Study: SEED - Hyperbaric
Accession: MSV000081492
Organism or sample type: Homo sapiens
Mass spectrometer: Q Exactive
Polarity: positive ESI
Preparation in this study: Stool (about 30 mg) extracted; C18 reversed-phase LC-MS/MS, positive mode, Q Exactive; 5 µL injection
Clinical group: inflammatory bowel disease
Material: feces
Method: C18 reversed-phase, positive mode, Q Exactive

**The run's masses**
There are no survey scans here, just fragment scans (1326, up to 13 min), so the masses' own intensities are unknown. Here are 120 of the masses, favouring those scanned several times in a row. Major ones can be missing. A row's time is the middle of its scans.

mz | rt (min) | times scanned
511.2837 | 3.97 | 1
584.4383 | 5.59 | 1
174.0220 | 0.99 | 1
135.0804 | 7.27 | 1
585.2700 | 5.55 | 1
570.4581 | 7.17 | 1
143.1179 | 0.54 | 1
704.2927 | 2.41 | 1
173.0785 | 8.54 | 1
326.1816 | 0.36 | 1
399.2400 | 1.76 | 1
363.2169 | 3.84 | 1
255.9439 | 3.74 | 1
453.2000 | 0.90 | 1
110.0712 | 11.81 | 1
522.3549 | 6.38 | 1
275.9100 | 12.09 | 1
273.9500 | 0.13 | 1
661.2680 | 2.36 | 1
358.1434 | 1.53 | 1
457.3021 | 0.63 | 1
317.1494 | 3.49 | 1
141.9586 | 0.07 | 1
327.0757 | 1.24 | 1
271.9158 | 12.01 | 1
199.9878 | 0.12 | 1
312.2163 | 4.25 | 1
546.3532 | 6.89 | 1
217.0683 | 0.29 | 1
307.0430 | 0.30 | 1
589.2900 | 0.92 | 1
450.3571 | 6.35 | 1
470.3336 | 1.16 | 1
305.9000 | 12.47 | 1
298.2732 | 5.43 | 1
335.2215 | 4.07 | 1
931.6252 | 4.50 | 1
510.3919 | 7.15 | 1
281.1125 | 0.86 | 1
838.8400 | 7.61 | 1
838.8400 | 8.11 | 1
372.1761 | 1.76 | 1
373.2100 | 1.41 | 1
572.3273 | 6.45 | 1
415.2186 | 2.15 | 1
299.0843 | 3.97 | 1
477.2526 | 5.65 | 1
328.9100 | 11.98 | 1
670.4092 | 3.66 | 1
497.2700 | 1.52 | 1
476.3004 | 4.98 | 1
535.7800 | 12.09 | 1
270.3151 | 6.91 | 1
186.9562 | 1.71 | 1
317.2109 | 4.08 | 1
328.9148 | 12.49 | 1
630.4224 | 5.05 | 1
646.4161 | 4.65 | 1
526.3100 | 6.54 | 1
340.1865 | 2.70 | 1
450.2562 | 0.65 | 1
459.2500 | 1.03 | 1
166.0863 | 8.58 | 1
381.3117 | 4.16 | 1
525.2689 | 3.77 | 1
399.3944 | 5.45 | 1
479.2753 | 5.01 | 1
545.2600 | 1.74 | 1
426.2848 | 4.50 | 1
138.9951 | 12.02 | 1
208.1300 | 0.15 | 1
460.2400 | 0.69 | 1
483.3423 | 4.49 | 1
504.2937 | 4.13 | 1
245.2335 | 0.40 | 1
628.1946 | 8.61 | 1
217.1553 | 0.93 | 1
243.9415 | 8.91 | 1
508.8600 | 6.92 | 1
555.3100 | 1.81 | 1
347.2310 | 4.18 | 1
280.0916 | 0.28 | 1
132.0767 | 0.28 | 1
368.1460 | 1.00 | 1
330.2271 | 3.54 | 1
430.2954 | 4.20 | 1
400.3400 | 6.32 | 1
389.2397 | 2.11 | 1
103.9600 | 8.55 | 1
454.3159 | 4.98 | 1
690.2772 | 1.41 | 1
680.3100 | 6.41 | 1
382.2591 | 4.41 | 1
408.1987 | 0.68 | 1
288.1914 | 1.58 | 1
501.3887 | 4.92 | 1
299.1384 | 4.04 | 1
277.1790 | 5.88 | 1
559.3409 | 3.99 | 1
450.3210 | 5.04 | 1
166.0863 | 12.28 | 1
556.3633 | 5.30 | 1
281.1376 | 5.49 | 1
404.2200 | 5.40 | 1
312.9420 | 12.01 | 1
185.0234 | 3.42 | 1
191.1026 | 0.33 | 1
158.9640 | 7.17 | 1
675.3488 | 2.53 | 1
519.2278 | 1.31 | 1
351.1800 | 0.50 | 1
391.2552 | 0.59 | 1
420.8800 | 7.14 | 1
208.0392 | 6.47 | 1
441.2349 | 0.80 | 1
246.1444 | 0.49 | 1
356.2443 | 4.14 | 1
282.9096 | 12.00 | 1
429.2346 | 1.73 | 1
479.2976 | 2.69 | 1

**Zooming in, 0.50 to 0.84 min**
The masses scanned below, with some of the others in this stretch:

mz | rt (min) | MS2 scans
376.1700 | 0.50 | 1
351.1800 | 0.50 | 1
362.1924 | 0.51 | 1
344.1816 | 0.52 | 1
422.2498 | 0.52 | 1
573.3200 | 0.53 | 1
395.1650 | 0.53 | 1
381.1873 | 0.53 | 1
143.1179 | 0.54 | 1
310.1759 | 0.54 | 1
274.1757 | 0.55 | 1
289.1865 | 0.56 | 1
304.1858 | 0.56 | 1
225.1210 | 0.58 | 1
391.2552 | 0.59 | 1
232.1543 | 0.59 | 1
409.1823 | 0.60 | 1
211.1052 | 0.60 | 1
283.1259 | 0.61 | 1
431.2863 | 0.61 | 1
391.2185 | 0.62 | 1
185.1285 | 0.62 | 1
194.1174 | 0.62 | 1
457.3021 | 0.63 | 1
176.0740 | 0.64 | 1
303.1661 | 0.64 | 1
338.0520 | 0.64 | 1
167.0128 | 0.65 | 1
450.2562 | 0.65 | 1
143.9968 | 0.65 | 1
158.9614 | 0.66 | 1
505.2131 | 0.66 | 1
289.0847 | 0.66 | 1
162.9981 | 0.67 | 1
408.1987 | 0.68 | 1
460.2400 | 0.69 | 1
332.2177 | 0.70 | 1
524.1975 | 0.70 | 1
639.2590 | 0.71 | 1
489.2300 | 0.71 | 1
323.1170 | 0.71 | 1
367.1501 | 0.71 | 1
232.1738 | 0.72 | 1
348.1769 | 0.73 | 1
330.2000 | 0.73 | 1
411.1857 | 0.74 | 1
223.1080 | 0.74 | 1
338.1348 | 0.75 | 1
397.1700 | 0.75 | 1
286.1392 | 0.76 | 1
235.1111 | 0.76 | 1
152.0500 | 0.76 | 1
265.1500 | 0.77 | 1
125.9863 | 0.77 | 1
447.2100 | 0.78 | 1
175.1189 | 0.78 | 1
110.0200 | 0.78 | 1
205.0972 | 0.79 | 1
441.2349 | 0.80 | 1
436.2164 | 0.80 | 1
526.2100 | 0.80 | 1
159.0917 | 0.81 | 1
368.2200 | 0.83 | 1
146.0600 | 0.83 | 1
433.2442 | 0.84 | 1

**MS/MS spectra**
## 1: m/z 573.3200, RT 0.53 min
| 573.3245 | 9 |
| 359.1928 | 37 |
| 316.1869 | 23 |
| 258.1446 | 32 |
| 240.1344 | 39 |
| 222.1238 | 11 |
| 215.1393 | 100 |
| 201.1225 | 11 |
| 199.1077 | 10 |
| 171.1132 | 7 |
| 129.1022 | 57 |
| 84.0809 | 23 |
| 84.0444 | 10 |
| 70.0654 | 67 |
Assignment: Low-mass fragments fit 171.1132 C8H15N2O2+, 129.1022 C6H13N2O+, 84.0809 C5H10N+, 84.0444 C4H6NO+, 70.0654 C4H8N+. No formula scored well. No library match.

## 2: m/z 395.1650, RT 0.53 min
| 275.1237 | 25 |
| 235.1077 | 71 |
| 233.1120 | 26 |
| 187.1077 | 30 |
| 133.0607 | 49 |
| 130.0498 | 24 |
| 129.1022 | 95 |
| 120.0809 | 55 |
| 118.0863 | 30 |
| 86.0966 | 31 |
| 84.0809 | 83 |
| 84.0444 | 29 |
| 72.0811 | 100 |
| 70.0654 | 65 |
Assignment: Mass differences fit C6H10O5 to 233.1120. Low-mass fragments fit 130.0498 C5H8NO3+, 129.1022 C6H13N2O+, 120.0809 C8H10N+, 118.0863 C5H12NO2+, 86.0966 C5H12N+, 84.0809 C5H10N+, 84.0444 C4H6NO+, 72.0811 C4H10N+, 70.0654 C4H8N+. Formula candidates: C15H27N2O10+ 0.23. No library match.

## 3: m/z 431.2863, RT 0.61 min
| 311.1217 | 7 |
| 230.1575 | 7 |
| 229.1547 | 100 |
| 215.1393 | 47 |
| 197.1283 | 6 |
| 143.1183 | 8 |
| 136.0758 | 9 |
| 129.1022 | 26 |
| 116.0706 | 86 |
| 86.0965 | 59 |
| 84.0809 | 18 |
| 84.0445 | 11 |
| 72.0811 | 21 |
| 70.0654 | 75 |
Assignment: Best ion formula, uncertain: C20H39N4O6+. This spectrum alone may not be enough to confirm it.
Annotated peaks: 70.0654 = C4H8N+ | 72.0811 = C4H10N+ | 84.0445 = C4H6NO+ | 84.0809 = C5H10N+ | 86.0965 = C5H12N+ | 116.0706 = C5H10NO2+ | 129.1022 = C6H13N2O+ | 136.0758 = C8H10NO+ | 143.1183 = C7H15N2O+ | 197.1283 = C10H17N2O2+ | 215.1393 = C10H19N2O3+ | 229.1547 = C11H21N2O3+

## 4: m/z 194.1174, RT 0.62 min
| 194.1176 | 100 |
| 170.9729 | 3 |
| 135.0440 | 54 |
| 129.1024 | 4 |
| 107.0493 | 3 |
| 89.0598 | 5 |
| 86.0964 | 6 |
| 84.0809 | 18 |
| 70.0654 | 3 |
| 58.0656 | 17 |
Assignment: [M]+ of C11H16NO2; best candidate, uncertain: (4-carboxyphenyl)methyl-trimethylazanium, C[N+](C)(C)Cc1ccc(C(=O)O)cc1.
Annotated peaks: 58.0656 = C3H8N+ | 70.0654 = C4H8N+ | 84.0809 = C5H10N+ | 86.0964 = C5H12N+ | 107.0493 = C7H7O+ (loss of C4H9NO) | 135.0440 = C8H7O2+ (loss of C3H9N) | 194.1176 = C11H16NO2+ precursor
Chance of each structure for C11H16NO2 [M]+: 0.54 (4-carboxyphenyl)methyl-trimethylazanium, C[N+](C)(C)Cc1ccc(C(=O)O)cc1 | 0.06 (3-carboxyphenyl)methyl-trimethylazanium, C[N+](C)(C)Cc1cccc(C(=O)O)c1 | 0.40 something else

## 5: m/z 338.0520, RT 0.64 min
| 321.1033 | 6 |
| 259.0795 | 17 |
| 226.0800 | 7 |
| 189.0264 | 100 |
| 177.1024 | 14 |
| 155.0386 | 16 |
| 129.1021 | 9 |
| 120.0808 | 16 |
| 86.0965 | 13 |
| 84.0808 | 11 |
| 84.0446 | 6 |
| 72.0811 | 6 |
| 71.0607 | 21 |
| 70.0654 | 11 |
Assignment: [M+H]+ of C8H15N7O2S3, probably famotidine, NC(N)=Nc1nc(CSCCC(N)=NS(N)(=O)=O)cs1.
Annotated peaks: 70.0654 = C4H8N+ | 71.0607 = C3H7N2+ | 72.0811 = C4H10N+ | 84.0446 = C4H6NO+ | 155.0386 = C5H7N4S+ | 189.0264 = C5H9N4S2+ | 259.0795 = C8H15N6S2+ (loss of HNO2S)
Chance of each structure for C8H15N7O2S3 [M+H]+: 0.88 famotidine, NC(N)=Nc1nc(CSCCC(N)=NS(N)(=O)=O)cs1 | 0.12 something else

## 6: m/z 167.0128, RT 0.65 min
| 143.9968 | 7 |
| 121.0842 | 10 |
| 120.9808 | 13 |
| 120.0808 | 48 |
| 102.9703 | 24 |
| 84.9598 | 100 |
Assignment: Reads as calcium adduct ion (CaC5H7N2O2+).

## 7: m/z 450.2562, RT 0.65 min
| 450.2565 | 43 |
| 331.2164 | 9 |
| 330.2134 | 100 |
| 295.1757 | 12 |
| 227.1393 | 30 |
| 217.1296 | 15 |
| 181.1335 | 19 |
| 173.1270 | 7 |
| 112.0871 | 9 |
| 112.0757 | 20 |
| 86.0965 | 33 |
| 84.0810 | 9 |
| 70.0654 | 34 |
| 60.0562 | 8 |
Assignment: Best ion formula, uncertain: C18H36N5O8+.
Annotated peaks: 70.0654 = C4H8N+ | 84.0810 = C5H10N+ | 86.0965 = C5H12N+ | 112.0757 = C6H10NO+ | 112.0871 = C5H10N3+ | 181.1335 = C10H17N2O+ | 217.1296 = C8H17N4O3+ | 227.1393 = C11H19N2O3+ | 295.1757 = C13H27O7+ | 330.2134 = C14H28N5O4+ | 450.2565 = C18H36N5O8+ precursor

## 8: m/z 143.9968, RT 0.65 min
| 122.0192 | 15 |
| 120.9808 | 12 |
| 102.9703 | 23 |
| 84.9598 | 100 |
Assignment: Likely inorganic or metal-containing ion.

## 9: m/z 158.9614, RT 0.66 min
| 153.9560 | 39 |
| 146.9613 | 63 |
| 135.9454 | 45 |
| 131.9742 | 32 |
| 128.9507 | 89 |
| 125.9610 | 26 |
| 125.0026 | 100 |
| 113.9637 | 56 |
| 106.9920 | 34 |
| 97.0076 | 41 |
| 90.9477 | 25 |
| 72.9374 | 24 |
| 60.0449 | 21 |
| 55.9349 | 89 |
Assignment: Likely salt cluster ion.

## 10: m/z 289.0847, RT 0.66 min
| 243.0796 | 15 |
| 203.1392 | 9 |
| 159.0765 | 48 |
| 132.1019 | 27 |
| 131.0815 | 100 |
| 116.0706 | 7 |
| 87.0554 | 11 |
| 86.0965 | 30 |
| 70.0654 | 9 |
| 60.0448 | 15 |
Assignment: Ion C11H17N2O5S+, likely [M+H]+ of C11H16N2O5S; structure open.
Annotated peaks: 60.0448 = C2H6NO+ | 70.0654 = C4H8N+ | 86.0965 = C5H12N+ | 87.0554 = C3H7N2O+ | 116.0706 = C5H10NO2+ | 131.0815 = C5H11N2O2+ | 132.1019 = C6H14NO2+ | 159.0765 = C6H11N2O3+ | 243.0796 = C10H15N2O3S+ (loss of CH2O2)

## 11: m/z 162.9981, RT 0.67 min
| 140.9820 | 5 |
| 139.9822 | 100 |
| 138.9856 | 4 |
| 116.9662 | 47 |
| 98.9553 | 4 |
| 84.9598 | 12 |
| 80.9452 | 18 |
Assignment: Likely inorganic or metal-containing ion.

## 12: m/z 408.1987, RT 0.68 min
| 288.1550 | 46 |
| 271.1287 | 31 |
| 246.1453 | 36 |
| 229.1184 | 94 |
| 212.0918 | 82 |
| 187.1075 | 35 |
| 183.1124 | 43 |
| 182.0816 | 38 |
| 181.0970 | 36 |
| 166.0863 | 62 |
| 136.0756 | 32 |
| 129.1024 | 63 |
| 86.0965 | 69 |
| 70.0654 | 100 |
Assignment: Ion C16H30N3O9+, likely [M+H]+ of C16H29N3O9; structure open.
Annotated peaks: 70.0654 = C4H8N+ | 86.0965 = C5H12N+ | 129.1024 = C6H13N2O+ | 136.0756 = C8H10NO+ | 166.0863 = C9H12NO2+ | 181.0970 = C9H13N2O2+ | 182.0816 = C9H12NO3+ | 183.1124 = C9H15N2O2+ | 187.1075 = C8H15N2O3+ | 212.0918 = C10H14NO4+ | 229.1184 = C10H17N2O4+ | 246.1453 = C10H20N3O4+ | 271.1287 = C12H19N2O5+ | 288.1550 = C12H22N3O5+

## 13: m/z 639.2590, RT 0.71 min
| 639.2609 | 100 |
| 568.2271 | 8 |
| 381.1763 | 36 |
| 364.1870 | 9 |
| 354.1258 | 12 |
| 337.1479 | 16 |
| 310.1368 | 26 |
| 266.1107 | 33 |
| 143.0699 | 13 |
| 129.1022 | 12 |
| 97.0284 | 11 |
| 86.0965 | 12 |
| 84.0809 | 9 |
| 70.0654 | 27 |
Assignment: Ion C25H40N6NaO12+, likely [M+Na]+ of C25H40N6O12; structure open. Another ion of the same compound would help confirm this.
Annotated peaks: 70.0654 = C4H8N+ | 84.0809 = C5H10N+ | 86.0965 = C5H12N+ | 97.0284 = C5H5O2+ | 129.1022 = C6H13N2O+ | 143.0699 = C7H11O3+ | 266.1107 = C10H17N3NaO4+ | 354.1258 = C10H20N5O9+ | 364.1870 = C18H26N3O5+ | 568.2271 = C24H34N5O11+ | 639.2609 = C25H40N6NaO12+ precursor

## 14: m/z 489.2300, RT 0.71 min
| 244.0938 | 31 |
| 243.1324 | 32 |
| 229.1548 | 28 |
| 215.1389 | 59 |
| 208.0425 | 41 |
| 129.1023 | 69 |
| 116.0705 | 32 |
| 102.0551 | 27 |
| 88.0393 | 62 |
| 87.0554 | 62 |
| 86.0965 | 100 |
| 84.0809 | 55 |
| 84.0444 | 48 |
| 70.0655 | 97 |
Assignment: Low-mass fragments fit 129.1023 C6H13N2O+, 116.0705 C5H10NO2+, 102.0551 C4H8NO2+, 88.0393 C3H6NO2+, 87.0554 C3H7N2O+, 86.0965 C5H12N+, 84.0809 C5H10N+, 84.0444 C4H6NO+, 70.0655 C4H8N+. No formula scored well. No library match.

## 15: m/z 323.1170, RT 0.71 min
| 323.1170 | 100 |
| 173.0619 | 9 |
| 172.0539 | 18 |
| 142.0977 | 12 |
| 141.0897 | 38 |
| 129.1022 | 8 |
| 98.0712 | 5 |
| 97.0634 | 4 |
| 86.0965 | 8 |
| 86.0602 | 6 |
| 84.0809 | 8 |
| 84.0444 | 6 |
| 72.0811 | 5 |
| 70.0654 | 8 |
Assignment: Best ion formula, uncertain: C14H19N4O3S+.
Annotated peaks: 70.0654 = C4H8N+ | 72.0811 = C4H10N+ | 84.0444 = C4H6NO+ | 84.0809 = C5H10N+ | 86.0602 = C4H8NO+ | 86.0965 = C5H12N+ | 98.0712 = C4H8N3+ | 129.1022 = C6H13N2O+ | 142.0977 = C6H12N3O+ | 172.0539 = C6H10N3OS+ | 323.1170 = C14H19N4O3S+ precursor

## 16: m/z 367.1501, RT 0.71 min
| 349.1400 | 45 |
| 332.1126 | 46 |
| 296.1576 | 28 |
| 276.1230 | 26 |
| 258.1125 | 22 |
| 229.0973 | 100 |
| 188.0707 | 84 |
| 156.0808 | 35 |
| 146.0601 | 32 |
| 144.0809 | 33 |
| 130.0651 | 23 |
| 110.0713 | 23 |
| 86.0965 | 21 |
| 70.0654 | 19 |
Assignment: Likely 1-beta-D-Glucopyranosyl-L-tryptophan, NC(Cc1cn(C2OC(CO)C(O)C(O)C2O)c2ccccc12)C(=O)O or a close isomer (C17H22N2O7, [M+H]+).
Annotated peaks: 70.0654 = C4H8N+ | 86.0965 = C5H12N+ | 130.0651 = C9H8N+ | 144.0809 = C10H10N+ | 146.0601 = C9H8NO+ | 156.0808 = C11H10N+ | 188.0707 = C11H10NO2+ | 229.0973 = C13H13N2O2+ | 258.1125 = C15H16NO3+ | 276.1230 = C15H18NO4+ (loss of C2H5NO3) | 332.1126 = C17H18NO6+ (loss of H2O + NH3) | 349.1400 = C17H21N2O6+ (loss of H2O)

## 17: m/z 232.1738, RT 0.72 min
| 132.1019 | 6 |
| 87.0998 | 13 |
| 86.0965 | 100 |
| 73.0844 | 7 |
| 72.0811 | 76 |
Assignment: [M+H]+ of C11H22N2O3; a weak lead is ValylIsoleucine, CCC(C)C(NC(=O)C(N)C(C)C)C(=O)O or something close to it. What was isolated is the M+1 isotope of that ion.

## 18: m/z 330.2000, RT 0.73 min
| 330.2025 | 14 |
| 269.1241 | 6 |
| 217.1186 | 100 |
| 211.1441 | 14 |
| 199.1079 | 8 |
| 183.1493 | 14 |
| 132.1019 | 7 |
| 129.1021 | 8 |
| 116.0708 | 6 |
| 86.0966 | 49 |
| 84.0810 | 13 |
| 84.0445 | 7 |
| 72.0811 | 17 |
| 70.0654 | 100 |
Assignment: Ion C15H28N3O5+, likely [M+H]+ of C15H27N3O5; structure open.
Annotated peaks: 70.0654 = C4H8N+ | 72.0811 = C4H10N+ | 84.0445 = C4H6NO+ | 84.0810 = C5H10N+ | 86.0966 = C5H12N+ | 116.0708 = C5H10NO2+ | 129.1021 = C6H13N2O+ | 132.1019 = C6H14NO2+ | 183.1493 = C10H19N2O+ | 199.1079 = C9H15N2O3+ | 211.1441 = C11H19N2O2+ | 217.1186 = C9H17N2O4+ | 330.2025 = C15H28N3O5+ precursor
Chance of each structure for C15H27N3O5 [M+H]+: 0.07 Ile-Pro-Thr, CCC(C)C(N)C(=O)N1CCCC1C(=O)NC(C(=O)O)C(C)O | 0.03 Leu-Pro-Thr, CC(C)CC(N)C(=O)N1CCCC1C(=O)NC(C(=O)O)C(C)O | 0.90 something else

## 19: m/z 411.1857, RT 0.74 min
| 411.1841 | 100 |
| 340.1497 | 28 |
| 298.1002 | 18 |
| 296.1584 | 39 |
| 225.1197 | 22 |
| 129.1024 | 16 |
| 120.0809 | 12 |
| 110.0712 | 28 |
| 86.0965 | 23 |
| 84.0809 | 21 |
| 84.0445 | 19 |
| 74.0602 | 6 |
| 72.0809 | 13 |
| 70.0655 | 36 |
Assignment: Ion C16H28N4NaO7+, likely [M+Na]+ of C16H28N4O7; structure open. Another ion of the same compound would help confirm this.
Annotated peaks: 70.0655 = C4H8N+ | 72.0809 = C4H10N+ | 74.0602 = C3H8NO+ | 84.0445 = C4H6NO+ | 84.0809 = C5H10N+ | 86.0965 = C5H12N+ | 110.0712 = C5H8N3+ | 120.0809 = C8H10N+ | 129.1024 = C6H13N2O+ | 225.1197 = C6H17N4O5+ | 296.1584 = C12H23N3NaO4+ | 298.1002 = C10H17N3NaO6+ | 340.1497 = C15H22N3O6+ | 411.1841 = C16H28N4NaO7+ precursor

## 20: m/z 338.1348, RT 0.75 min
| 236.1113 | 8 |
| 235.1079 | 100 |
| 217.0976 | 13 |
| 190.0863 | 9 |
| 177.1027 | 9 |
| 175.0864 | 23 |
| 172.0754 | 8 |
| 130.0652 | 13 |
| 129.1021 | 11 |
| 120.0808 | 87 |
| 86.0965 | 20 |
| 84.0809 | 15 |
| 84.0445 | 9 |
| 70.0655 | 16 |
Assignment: Likely Asp-Phe-Gly, NC(CC(=O)O)C(=O)NC(Cc1ccccc1)C(=O)NCC(=O)O or a close isomer (C15H19N3O6, [M+H]+).
Annotated peaks: 70.0655 = C4H8N+ | 84.0445 = C4H6NO+ | 84.0809 = C5H10N+ | 86.0965 = C5H12N+ | 120.0808 = C8H10N+ | 129.1021 = C6H13N2O+ | 130.0652 = C9H8N+ | 172.0754 = C11H10NO+ | 175.0864 = C10H11N2O+ | 177.1027 = C10H13N2O+ | 190.0863 = C11H12NO2+ | 217.0976 = C12H13N2O2+ | 235.1079 = C12H15N2O3+

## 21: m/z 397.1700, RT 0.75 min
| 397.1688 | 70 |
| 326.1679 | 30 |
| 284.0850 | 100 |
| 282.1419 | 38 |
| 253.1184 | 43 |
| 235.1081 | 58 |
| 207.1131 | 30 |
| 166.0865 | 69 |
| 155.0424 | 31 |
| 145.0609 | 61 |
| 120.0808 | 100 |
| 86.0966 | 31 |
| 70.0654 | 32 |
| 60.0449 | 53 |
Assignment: Low-mass fragments fit 166.0865 C9H12NO2+, 145.0609 C5H9N2O3+, 120.0808 C8H10N+, 86.0966 C5H12N+, 70.0654 C4H8N+, 60.0449 C2H6NO+. No formula scored well. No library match.

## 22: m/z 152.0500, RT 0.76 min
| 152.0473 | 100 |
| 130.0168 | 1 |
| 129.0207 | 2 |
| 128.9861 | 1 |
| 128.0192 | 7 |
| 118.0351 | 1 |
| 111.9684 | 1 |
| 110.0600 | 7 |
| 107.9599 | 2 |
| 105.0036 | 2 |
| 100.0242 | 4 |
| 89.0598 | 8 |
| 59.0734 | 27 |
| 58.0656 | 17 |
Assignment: Low-mass fragments fit 89.0598 C4H9O2+, 58.0656 C3H8N+. No formula scored well. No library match.

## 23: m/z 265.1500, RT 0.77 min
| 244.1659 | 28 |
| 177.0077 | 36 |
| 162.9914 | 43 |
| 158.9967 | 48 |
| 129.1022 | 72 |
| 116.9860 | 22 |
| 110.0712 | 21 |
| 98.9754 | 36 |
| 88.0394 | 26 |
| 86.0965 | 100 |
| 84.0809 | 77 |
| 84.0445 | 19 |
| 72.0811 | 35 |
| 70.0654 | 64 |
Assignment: Low-mass fragments fit 129.1022 C6H13N2O+, 110.0712 C5H8N3+, 88.0394 C3H6NO2+, 86.0965 C5H12N+, 84.0809 C5H10N+, 84.0445 C4H6NO+, 72.0811 C4H10N+, 70.0654 C4H8N+. No formula scored well. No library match.

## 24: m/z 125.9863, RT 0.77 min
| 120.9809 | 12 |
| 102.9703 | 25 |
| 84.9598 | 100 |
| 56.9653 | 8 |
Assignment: Reads as calcium adduct ion (CaC3H4NO2+).

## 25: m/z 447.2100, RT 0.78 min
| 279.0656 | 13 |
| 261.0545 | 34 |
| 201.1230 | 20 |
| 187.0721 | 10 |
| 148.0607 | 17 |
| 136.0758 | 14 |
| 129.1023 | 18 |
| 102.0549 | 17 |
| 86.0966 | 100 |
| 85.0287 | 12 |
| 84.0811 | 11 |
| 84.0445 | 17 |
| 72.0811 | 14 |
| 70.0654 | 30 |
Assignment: Low-mass fragments fit 148.0607 C5H10NO4+, 136.0758 C8H10NO+, 129.1023 C6H13N2O+, 102.0549 C4H8NO2+, 86.0966 C5H12N+, 85.0287 C4H5O2+, 84.0811 C5H10N+, 84.0445 C4H6NO+, 72.0811 C4H10N+, 70.0654 C4H8N+. Formula candidates: C19H27N8O5+ 0.19; C21H32N2NaO7+ 0.14. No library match.

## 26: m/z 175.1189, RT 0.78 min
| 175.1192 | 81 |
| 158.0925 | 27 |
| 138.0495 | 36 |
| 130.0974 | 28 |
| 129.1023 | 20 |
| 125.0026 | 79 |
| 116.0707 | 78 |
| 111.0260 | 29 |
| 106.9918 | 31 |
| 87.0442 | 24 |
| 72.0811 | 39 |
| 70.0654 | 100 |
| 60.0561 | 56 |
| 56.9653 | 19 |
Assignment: [M+H]+ of C6H14N4O2; a weak lead is Arginine, NC(N)=NCCCC(N)C(=O)O or something close to it.
Annotated peaks: 70.0654 = C4H8N+ | 72.0811 = C4H10N+ | 87.0442 = C4H7O2+ (loss of C2H8N4) | 116.0707 = C5H10NO2+ (loss of CH5N3) | 130.0974 = C5H12N3O+ (loss of CH3NO) | 158.0925 = C6H12N3O2+ (loss of NH3) | 175.1192 = C6H15N4O2+ precursor
Chance of each structure for C6H14N4O2 [M+H]+: 0.35 Arginine, NC(N)=NCCCC(N)C(=O)O | 0.65 something else

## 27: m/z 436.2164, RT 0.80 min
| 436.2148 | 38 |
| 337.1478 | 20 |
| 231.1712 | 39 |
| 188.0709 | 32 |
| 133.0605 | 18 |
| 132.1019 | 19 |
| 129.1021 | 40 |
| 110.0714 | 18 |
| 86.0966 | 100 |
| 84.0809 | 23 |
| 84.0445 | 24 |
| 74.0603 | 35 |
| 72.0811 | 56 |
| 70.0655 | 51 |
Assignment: Ion C18H31N5NaO6+, likely [M+Na]+ of C18H31N5O6; structure open. Another ion of the same compound would help confirm this.
Annotated peaks: 70.0655 = C4H8N+ | 72.0811 = C4H10N+ | 74.0603 = C3H8NO+ | 84.0445 = C4H6NO+ | 84.0809 = C5H10N+ | 86.0966 = C5H12N+ | 110.0714 = C5H8N3+ | 129.1021 = C6H13N2O+ | 132.1019 = C6H14NO2+ | 133.0605 = C4H9N2O3+ | 188.0709 = C11H10NO2+ | 337.1478 = C13H22N4NaO5+ (loss of C5H9NO) | 436.2148 = C18H31N5NaO6+ precursor

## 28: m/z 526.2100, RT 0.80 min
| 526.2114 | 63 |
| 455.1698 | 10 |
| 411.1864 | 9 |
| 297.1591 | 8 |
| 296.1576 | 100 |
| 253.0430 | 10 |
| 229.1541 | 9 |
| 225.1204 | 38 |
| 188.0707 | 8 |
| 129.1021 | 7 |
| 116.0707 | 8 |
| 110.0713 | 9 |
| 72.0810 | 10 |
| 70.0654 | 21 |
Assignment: Low-mass fragments fit 129.1021 C6H13N2O+, 116.0707 C5H10NO2+, 110.0713 C5H8N3+, 72.0810 C4H10N+, 70.0654 C4H8N+. No formula scored well. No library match.

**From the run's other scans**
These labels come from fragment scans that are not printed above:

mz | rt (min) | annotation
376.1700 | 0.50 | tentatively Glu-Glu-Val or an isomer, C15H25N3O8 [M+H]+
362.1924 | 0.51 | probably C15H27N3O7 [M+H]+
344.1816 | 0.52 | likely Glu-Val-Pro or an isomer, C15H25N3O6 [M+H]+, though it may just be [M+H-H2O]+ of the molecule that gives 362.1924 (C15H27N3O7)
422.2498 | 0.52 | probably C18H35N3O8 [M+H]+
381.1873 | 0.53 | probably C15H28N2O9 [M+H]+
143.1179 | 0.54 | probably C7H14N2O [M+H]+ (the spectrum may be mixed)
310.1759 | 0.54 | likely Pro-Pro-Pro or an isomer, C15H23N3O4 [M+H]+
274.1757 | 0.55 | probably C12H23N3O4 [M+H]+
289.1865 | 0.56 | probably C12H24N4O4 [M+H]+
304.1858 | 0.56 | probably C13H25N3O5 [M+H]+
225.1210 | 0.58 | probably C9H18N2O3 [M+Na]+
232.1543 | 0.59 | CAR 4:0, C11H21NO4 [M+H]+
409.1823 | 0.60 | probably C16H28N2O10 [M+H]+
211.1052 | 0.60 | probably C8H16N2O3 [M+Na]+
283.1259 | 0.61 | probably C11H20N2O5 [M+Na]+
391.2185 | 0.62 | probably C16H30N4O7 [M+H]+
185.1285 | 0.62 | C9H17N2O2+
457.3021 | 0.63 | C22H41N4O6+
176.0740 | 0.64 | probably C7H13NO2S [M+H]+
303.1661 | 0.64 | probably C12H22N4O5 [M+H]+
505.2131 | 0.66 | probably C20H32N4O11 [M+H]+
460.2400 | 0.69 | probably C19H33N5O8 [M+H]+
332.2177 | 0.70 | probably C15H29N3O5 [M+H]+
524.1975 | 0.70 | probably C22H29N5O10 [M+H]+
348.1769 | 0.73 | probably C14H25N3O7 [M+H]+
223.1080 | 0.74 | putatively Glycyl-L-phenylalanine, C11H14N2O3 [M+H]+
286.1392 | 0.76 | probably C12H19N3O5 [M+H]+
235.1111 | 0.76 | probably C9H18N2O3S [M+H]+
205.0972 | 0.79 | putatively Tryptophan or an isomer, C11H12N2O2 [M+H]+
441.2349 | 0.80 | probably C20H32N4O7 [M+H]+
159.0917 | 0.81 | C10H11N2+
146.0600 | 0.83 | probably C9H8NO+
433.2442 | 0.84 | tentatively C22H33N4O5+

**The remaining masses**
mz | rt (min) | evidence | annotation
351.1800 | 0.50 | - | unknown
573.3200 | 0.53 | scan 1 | unknown
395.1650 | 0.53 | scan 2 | unknown
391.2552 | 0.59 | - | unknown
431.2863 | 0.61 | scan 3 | tentatively C20H39N4O6+
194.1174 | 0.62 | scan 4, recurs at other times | tentatively (4-carboxyphenyl)methyl-trimethylazanium, C11H16NO2 [M]+, usually a lab contaminant (perhaps background, or a peak's tail)
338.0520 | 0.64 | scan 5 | likely famotidine, C8H15N7O2S3 [M+H]+
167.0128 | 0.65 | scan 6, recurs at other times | probably a calcium adduct ion (perhaps background, or a peak's tail)
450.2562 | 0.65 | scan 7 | tentatively C18H36N5O8+
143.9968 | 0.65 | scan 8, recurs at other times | probably an inorganic or metal-containing ion (perhaps background, or a peak's tail)
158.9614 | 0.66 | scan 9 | probably a salt cluster ion
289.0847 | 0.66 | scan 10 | probably C11H16N2O5S [M+H]+
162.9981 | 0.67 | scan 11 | probably an inorganic or metal-containing ion
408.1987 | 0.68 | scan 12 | probably C16H29N3O9 [M+H]+
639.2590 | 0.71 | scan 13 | probably C25H40N6O12 [M+Na]+
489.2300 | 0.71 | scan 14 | unknown
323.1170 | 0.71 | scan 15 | tentatively C14H19N4O3S+
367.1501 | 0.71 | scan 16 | likely 1-beta-D-Glucopyranosyl-L-tryptophan or an isomer, C17H22N2O7 [M+H]+
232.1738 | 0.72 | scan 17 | perhaps an isotope peak of C11H23N2O3+
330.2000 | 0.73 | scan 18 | probably C15H27N3O5 [M+H]+
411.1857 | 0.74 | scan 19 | probably C16H28N4O7 [M+Na]+
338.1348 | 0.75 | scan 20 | likely Asp-Phe-Gly or an isomer, C15H19N3O6 [M+H]+
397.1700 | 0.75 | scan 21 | unknown
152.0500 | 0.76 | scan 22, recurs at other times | unknown (perhaps background, or a peak's tail)
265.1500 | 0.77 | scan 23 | unknown
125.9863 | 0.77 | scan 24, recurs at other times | probably a calcium adduct ion (perhaps background, or a peak's tail)
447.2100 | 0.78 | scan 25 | unknown
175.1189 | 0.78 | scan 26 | tentatively Arginine or an isomer, C6H14N4O2 [M+H]+
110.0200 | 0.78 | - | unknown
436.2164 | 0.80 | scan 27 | probably C18H31N5O6 [M+Na]+
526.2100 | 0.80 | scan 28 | unknown
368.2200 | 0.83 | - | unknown